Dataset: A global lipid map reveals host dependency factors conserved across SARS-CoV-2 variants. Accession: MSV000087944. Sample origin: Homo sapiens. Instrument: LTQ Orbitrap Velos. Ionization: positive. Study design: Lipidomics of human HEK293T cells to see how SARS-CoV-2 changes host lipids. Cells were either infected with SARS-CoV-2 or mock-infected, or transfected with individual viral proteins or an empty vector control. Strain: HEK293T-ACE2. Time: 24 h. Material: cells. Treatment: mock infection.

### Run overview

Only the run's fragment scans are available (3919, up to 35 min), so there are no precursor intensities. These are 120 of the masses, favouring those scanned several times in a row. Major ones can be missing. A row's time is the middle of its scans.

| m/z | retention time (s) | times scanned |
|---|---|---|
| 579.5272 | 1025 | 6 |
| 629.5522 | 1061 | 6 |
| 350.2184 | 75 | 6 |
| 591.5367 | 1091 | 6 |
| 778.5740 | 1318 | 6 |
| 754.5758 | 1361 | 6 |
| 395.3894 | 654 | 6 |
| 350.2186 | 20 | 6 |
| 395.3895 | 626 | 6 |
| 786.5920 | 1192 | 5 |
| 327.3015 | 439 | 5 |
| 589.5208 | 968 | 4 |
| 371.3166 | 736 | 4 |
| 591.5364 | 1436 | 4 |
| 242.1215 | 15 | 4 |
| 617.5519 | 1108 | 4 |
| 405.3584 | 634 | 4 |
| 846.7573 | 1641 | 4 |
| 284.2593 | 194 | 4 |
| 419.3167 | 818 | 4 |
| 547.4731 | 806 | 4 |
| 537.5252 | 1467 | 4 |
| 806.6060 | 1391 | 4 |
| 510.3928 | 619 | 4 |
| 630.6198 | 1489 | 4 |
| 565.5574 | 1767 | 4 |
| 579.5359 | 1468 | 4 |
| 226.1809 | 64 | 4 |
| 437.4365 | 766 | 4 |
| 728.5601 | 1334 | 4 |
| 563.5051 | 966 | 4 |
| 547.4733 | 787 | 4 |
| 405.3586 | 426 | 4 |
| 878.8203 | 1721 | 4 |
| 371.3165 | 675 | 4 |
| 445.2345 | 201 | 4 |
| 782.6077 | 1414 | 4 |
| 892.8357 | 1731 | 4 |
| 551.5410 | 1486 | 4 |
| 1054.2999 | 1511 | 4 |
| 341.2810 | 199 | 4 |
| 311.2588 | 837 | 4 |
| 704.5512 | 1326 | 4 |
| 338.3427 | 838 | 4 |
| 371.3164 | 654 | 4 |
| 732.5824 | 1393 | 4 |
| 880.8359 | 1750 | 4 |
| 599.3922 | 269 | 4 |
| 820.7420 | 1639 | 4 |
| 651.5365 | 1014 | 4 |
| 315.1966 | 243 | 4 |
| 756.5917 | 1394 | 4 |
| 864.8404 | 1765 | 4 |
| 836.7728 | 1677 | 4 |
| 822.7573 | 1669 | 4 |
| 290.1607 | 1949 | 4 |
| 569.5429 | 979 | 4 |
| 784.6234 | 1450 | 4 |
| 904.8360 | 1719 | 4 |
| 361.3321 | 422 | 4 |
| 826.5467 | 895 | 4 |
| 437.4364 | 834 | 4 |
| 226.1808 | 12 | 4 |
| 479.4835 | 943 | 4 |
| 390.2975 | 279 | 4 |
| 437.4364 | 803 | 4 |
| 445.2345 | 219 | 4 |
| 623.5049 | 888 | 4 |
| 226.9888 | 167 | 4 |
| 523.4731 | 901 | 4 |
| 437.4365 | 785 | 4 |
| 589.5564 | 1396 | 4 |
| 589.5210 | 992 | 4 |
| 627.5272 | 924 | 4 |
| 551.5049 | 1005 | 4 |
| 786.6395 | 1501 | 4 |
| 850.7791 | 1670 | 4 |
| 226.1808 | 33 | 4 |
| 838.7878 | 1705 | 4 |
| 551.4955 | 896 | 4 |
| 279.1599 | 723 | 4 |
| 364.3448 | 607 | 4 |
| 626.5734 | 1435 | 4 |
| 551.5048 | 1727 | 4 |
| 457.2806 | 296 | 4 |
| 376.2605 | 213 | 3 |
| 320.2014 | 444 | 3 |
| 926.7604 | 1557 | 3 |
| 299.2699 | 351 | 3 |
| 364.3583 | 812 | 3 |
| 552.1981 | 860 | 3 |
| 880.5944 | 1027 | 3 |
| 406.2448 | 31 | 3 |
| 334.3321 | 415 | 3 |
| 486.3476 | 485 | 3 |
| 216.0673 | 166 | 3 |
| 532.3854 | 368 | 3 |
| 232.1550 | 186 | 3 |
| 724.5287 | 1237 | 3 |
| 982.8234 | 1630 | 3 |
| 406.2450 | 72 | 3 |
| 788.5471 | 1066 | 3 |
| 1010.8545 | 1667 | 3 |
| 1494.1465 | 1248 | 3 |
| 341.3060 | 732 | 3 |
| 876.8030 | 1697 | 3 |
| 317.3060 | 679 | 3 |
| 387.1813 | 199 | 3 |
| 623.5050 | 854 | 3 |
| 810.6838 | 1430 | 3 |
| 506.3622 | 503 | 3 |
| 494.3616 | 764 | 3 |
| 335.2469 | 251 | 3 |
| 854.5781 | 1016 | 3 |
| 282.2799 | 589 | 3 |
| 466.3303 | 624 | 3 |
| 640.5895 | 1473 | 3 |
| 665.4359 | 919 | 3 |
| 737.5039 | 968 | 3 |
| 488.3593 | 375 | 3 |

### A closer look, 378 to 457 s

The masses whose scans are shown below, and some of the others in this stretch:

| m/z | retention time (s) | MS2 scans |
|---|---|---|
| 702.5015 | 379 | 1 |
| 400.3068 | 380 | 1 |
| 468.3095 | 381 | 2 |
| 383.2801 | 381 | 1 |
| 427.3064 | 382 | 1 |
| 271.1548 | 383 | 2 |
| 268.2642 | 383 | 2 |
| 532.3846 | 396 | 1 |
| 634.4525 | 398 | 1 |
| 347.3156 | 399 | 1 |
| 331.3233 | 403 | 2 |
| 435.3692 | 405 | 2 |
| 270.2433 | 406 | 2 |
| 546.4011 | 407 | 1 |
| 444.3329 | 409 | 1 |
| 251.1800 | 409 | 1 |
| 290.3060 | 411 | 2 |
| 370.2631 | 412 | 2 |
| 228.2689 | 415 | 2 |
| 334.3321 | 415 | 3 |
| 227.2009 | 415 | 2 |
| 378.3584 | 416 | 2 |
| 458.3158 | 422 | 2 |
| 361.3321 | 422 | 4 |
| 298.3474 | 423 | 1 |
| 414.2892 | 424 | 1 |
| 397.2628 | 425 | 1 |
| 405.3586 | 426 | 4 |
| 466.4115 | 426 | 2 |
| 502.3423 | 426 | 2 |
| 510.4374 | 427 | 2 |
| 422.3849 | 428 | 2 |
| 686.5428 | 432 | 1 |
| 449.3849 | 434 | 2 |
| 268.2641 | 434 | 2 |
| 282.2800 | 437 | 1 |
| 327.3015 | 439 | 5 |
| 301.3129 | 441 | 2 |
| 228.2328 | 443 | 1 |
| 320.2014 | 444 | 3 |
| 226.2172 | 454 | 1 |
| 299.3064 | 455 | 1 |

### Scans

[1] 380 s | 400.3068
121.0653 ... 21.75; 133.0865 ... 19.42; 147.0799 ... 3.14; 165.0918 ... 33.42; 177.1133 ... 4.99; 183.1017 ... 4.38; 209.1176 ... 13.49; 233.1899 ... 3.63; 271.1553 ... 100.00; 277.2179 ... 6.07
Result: Likely Triton X-45(n=4), CC(C)(C)CC(C)(C)c1ccc(OCCOCCOCCOCCO)cc1 (C22H38O5, [M+NH4]+).
Chance of each structure for C22H38O5 [M+NH4]+: Triton X-45(n=4), CC(C)(C)CC(C)(C)c1ccc(OCCOCCOCCOCCO)cc1, p=0.74; CCCCCC(C)(C)c1ccc(OCCOCCOCCOCCO)cc1, p=0.04; not listed, p=0.22
Annotated peaks: 121.0653 = C8H9O+; 165.0918 = C10H13O2+; 183.1017 = C10H15O3+; 209.1176 = C12H17O3+; 271.1553 = C14H23O5+

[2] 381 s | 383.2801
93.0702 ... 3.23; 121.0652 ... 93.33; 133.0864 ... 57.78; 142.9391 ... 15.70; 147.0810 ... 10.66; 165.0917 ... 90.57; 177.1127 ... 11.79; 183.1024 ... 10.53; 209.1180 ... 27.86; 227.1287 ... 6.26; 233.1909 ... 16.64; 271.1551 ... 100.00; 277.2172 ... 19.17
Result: Comes out with scan 1, and the two masses fit one molecule, C22H38O5, as [M+NH4]+ there and [M+H]+ here. So this ion is probably C22H39O5+.
Annotated peaks: 121.0652 = C8H9O+; 147.0810 = C10H11O+; 165.0917 = C10H13O2+; 183.1024 = C10H15O3+; 209.1180 = C12H17O3+; 227.1287 = C12H19O4+; 233.1909 = C16H25O+; 271.1551 = C14H23O5+; 277.2172 = C18H29O2+

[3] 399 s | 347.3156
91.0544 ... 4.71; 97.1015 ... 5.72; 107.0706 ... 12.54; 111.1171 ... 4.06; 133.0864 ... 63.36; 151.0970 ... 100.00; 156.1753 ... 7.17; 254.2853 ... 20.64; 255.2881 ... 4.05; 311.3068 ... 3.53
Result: Likely formula C20H42O4 ([M+H]+, ion C20H43O4+). Likely class: Organooxygen compounds.
Chance of each structure for C20H42O4 [M+H]+: 2-[2-(2-tetradecoxyethoxy)ethoxy]ethanol, CCCCCCCCCCCCCCOCCOCCOCCO, p=0.48; not listed, p=0.52
Annotated peaks: 91.0544 = C7H7+; 97.1015 = C7H13+; 107.0706 = C4H11O3+; 111.1171 = C8H15+; 151.0970 = C6H15O4+

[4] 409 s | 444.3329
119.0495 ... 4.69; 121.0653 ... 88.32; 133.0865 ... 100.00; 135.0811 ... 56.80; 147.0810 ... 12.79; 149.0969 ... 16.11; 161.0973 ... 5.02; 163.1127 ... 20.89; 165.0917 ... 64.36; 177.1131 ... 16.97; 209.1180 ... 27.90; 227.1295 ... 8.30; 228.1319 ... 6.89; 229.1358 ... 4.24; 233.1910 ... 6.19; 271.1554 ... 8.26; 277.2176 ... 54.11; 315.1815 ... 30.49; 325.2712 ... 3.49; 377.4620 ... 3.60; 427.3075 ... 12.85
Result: [M+NH4]+ of C24H42O6; best candidate, uncertain: CC(C)(C)CC(C)(C)c1ccc(OCCOCCOCCOCCOCCO)cc1. Likely class: Benzene and substituted derivatives.
Chance of each structure for C24H42O6 [M+NH4]+: CC(C)(C)CC(C)(C)c1ccc(OCCOCCOCCOCCOCCO)cc1, p=0.69; CCCCCC(C)(C)c1ccc(OCCOCCOCCOCCOCCO)cc1, p=0.04; not listed, p=0.27
Annotated peaks: 119.0495 = C8H7O+; 121.0653 = C8H9O+; 135.0811 = C9H11O+; 147.0810 = C10H11O+; 149.0969 = C10H13O+; 161.0973 = C11H13O+; 163.1127 = C11H15O+; 165.0917 = C10H13O2+; 209.1180 = C12H17O3+; 227.1295 = C12H19O4+; 233.1910 = C16H25O+; 271.1554 = C14H23O5+; 315.1815 = C16H27O6+; 427.3075 = C24H43O6+ (NH3 lost)

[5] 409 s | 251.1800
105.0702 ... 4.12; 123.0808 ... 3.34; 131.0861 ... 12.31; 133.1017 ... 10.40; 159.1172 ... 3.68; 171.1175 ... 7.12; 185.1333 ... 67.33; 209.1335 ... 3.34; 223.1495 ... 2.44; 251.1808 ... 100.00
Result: Composition C19H23+; not identified further.
Annotated peaks: 105.0702 = C8H9+; 131.0861 = C10H11+; 133.1017 = C10H13+; 159.1172 = C12H15+ (C7H8 lost); 171.1175 = C13H15+ (C6H8 lost); 185.1333 = C14H17+ (C5H6 lost); 209.1335 = C16H17+ (C3H6 lost); 251.1808 = C19H23+ precursor

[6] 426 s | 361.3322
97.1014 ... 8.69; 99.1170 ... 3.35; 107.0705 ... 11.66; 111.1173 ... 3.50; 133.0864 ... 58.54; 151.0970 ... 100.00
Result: Tentatively 2-[2-(2-pentadecoxyethoxy)ethoxy]ethanol, CCCCCCCCCCCCCCCOCCOCCOCCO or a related isomer (C21H44O4, [M+H]+). Likely class: Organooxygen compounds.
Chance of each structure for C21H44O4 [M+H]+: 2-[2-(2-pentadecoxyethoxy)ethoxy]ethanol, CCCCCCCCCCCCCCCOCCOCCOCCO, p=0.40; not listed, p=0.60
Annotated peaks: 97.1014 = C7H13+; 107.0705 = C4H11O3+; 151.0970 = C6H15O4+

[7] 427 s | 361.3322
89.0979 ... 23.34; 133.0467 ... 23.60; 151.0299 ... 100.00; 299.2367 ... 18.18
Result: Composition C21H45O4+; not identified further. A better scan would help confirm this. Some main peaks are unassigned, so the spectrum may be mixed.

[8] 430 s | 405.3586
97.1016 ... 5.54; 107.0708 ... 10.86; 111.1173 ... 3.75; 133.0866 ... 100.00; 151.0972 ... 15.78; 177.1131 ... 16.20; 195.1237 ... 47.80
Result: Likely formula C23H48O5 ([M+H]+, ion C23H49O5+). Likely class: Organooxygen compounds.
Annotated peaks: 97.1016 = C7H13+; 107.0708 = C4H11O3+; 151.0972 = C6H15O4+; 195.1237 = C8H19O5+

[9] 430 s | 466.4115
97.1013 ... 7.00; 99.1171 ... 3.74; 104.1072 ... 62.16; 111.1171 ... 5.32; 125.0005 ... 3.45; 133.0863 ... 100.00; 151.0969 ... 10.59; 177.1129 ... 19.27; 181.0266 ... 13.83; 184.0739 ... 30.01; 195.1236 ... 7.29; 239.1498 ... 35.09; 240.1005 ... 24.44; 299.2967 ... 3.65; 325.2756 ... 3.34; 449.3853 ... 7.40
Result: Low-mass fragments fit 111.1171 C8H15+, 104.1072 C5H14NO+, 97.1013 C7H13+. Possible markers: 104.1072 (choline).

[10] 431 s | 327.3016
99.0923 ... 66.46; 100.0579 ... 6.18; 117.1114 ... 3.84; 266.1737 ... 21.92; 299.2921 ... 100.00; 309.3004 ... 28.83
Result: Composition C19H39N2O2+; not identified further. A better scan would help confirm this.

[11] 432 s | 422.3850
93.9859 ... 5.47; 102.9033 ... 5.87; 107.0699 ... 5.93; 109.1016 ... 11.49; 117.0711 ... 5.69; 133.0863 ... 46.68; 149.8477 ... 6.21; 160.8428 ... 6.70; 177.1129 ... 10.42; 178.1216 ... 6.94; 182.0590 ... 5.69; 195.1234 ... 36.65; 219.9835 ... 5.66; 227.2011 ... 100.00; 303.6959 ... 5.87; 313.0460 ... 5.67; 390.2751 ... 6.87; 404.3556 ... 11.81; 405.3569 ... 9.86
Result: Elutes with scan 8, and together they fit one molecule, C23H48O5, as [M+H]+ there and [M+NH4]+ here. The ion is then C23H52NO5+.
Chance of each structure for C23H48O5 [M+NH4]+: 2-[2-[2-(2-pentadecoxyethoxy)ethoxy]ethoxy]ethanol, CCCCCCCCCCCCCCCOCCOCCOCCOCCO, p=0.48; CC(C)CCCC(C)CCCC(C)CCOCCOCCOCCOCCO, p=0.03; not listed, p=0.49
Annotated peaks: 107.0699 = C4H11O3+; 109.1016 = C8H13+; 117.0711 = C9H9+; 195.1234 = C8H19O5+; 227.2011 = C14H27O2+; 405.3569 = C23H49O5+ (NH3 lost)

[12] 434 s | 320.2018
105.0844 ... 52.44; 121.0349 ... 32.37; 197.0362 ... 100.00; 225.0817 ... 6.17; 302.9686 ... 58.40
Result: Best ion formula, uncertain: C22H26NO+. A better scan would help confirm this. Some main peaks are unassigned, so the spectrum may be mixed.

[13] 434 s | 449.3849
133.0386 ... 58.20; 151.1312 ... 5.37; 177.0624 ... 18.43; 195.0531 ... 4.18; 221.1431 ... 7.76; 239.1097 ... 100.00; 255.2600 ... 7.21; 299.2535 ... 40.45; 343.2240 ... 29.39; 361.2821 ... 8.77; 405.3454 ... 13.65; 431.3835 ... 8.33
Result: Composition C25H53O6+; not identified further. A better scan would help confirm this. Some main peaks are unassigned, so the spectrum may be mixed.

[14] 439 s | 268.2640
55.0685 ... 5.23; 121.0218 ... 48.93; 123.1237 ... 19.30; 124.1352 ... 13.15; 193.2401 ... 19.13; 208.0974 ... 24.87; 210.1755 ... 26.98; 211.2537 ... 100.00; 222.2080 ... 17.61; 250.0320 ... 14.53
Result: Best ion formula, uncertain: C17H34NO+. A better scan would help confirm this. Some main peaks are unassigned, so the spectrum may be mixed.

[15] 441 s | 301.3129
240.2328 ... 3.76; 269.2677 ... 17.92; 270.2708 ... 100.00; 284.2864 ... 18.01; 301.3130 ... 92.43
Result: Mass differences fit NH3 to 284.2864, CH5N to 270.2708.

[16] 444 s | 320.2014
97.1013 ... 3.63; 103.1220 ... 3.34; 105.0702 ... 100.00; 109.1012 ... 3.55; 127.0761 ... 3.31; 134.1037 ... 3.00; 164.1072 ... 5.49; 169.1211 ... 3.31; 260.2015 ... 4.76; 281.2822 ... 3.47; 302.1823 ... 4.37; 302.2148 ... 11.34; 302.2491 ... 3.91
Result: Best ion formula, uncertain: C22H26NO+.
Annotated peaks: 105.0702 = C8H9+; 164.1072 = C10H14NO+

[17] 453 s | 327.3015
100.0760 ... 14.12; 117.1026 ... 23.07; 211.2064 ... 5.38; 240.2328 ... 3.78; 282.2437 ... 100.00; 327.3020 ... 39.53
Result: Likely formula C19H38N2O2 ([M+H]+, ion C19H39N2O2+).
Annotated peaks: 100.0760 = C5H10NO+; 117.1026 = C5H13N2O+; 211.2064 = C14H27O+; 282.2437 = C17H32NO2+ (C2H7N lost); 327.3020 = C19H39N2O2+ precursor

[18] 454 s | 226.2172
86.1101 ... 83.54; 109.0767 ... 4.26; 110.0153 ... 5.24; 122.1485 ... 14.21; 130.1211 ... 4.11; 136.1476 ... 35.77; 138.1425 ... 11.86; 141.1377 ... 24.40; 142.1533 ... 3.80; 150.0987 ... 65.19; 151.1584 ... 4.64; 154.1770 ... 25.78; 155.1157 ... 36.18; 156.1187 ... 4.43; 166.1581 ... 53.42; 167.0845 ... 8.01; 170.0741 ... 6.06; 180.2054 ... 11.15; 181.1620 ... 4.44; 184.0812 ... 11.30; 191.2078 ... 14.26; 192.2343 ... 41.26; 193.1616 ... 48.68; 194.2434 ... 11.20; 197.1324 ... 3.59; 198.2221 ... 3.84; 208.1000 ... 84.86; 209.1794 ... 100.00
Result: Best ion formula, uncertain: C14H28NO+. Some main peaks are unassigned, so the spectrum may be mixed.

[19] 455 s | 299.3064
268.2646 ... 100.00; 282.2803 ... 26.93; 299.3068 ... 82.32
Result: Likely formula C18H38N2O ([M+H]+, ion C18H39N2O+).
Annotated peaks: 268.2646 = C17H34NO+ (CH5N lost); 282.2803 = C18H36NO+ (NH3 lost); 299.3068 = C18H39N2O+ precursor

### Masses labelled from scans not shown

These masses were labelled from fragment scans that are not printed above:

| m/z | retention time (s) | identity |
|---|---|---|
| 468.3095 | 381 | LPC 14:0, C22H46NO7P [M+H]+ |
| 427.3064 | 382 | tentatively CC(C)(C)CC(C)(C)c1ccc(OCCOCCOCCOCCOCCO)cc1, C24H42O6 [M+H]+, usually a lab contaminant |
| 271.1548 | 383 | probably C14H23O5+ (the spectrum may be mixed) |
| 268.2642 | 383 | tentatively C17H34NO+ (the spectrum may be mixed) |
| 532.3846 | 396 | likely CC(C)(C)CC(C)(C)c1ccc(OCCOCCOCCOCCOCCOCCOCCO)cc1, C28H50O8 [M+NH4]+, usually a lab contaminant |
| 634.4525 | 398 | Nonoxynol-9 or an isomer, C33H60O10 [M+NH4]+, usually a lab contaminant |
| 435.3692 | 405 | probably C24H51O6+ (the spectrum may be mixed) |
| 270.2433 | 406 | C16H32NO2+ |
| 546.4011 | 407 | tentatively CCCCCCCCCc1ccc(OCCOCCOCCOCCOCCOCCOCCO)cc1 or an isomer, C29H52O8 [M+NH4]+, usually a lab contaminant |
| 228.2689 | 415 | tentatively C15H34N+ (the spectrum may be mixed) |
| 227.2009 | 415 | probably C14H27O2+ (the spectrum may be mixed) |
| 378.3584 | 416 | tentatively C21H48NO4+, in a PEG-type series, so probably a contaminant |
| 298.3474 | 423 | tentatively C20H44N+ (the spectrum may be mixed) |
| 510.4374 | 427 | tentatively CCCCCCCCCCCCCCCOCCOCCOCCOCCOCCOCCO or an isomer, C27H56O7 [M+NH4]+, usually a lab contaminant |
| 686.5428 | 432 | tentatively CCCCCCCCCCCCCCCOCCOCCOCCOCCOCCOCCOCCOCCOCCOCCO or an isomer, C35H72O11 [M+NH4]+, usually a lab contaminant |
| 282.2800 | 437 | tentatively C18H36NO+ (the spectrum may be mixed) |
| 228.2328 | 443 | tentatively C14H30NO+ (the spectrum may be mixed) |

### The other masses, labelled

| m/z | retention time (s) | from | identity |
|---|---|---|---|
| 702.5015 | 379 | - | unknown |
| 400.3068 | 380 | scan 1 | likely Triton X-45(n=4), C22H38O5 [M+NH4]+, usually a lab contaminant |
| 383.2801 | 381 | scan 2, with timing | probably [M+H]+ of the molecule that gives 400.3068 (likely Triton X-45(n=4)), usually a lab contaminant |
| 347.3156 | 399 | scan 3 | probably C20H42O4 [M+H]+ |
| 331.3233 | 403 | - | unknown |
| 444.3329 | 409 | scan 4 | tentatively CC(C)(C)CC(C)(C)c1ccc(OCCOCCOCCOCCOCCO)cc1, C24H42O6 [M+NH4]+, usually a lab contaminant |
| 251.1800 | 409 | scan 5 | C19H23+ |
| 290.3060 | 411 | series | probably a PEG-type polymer or detergent, in a series 44.026 Da apart in neutral mass |
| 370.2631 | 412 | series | probably a PEG-type polymer or detergent, in a series 44.026 Da apart in neutral mass |
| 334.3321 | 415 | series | probably a PEG-type polymer or detergent, in a series 44.026 Da apart in neutral mass |
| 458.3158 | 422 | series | probably a PEG-type polymer or detergent, in a series 44.026 Da apart in neutral mass |
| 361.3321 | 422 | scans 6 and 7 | tentatively 2-[2-(2-pentadecoxyethoxy)ethoxy]ethanol or an isomer, C21H44O4 [M+H]+, usually a lab contaminant |
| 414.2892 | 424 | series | probably a PEG-type polymer or detergent, in a series 44.026 Da apart in neutral mass |
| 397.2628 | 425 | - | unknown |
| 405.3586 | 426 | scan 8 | probably C23H48O5 [M+H]+ |
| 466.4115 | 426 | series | probably a PEG-type polymer or detergent, in a series 44.026 Da apart in neutral mass |
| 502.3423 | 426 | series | probably a PEG-type polymer or detergent, in a series 44.026 Da apart in neutral mass |
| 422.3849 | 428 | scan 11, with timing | probably [M+NH4]+ of the molecule that gives 405.3586 (C23H48O5) |
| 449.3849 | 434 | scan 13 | probably C25H53O6+ (the spectrum may be mixed) |
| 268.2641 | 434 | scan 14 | tentatively C17H34NO+ (the spectrum may be mixed) |
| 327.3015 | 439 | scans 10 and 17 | probably C19H38N2O2 [M+H]+ |
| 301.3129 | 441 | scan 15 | unknown |
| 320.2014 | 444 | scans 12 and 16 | tentatively C22H26NO+ (the spectrum may be mixed) |
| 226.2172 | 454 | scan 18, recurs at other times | tentatively C14H28NO+ (the spectrum may be mixed) (perhaps background, or a peak's tail) |
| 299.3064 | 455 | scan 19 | probably C18H38N2O [M+H]+ |

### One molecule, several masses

- At 380 s, 2 masses probably come from one molecule, likely Triton X-45(n=4) (C22H38O5), usually a lab contaminant: 400.3068 [M+NH4]+ and 383.2801 [M+H]+.
- At 426 s, 2 masses probably come from one molecule, C23H48O5: 405.3586 [M+H]+ and 422.3849 [M+NH4]+.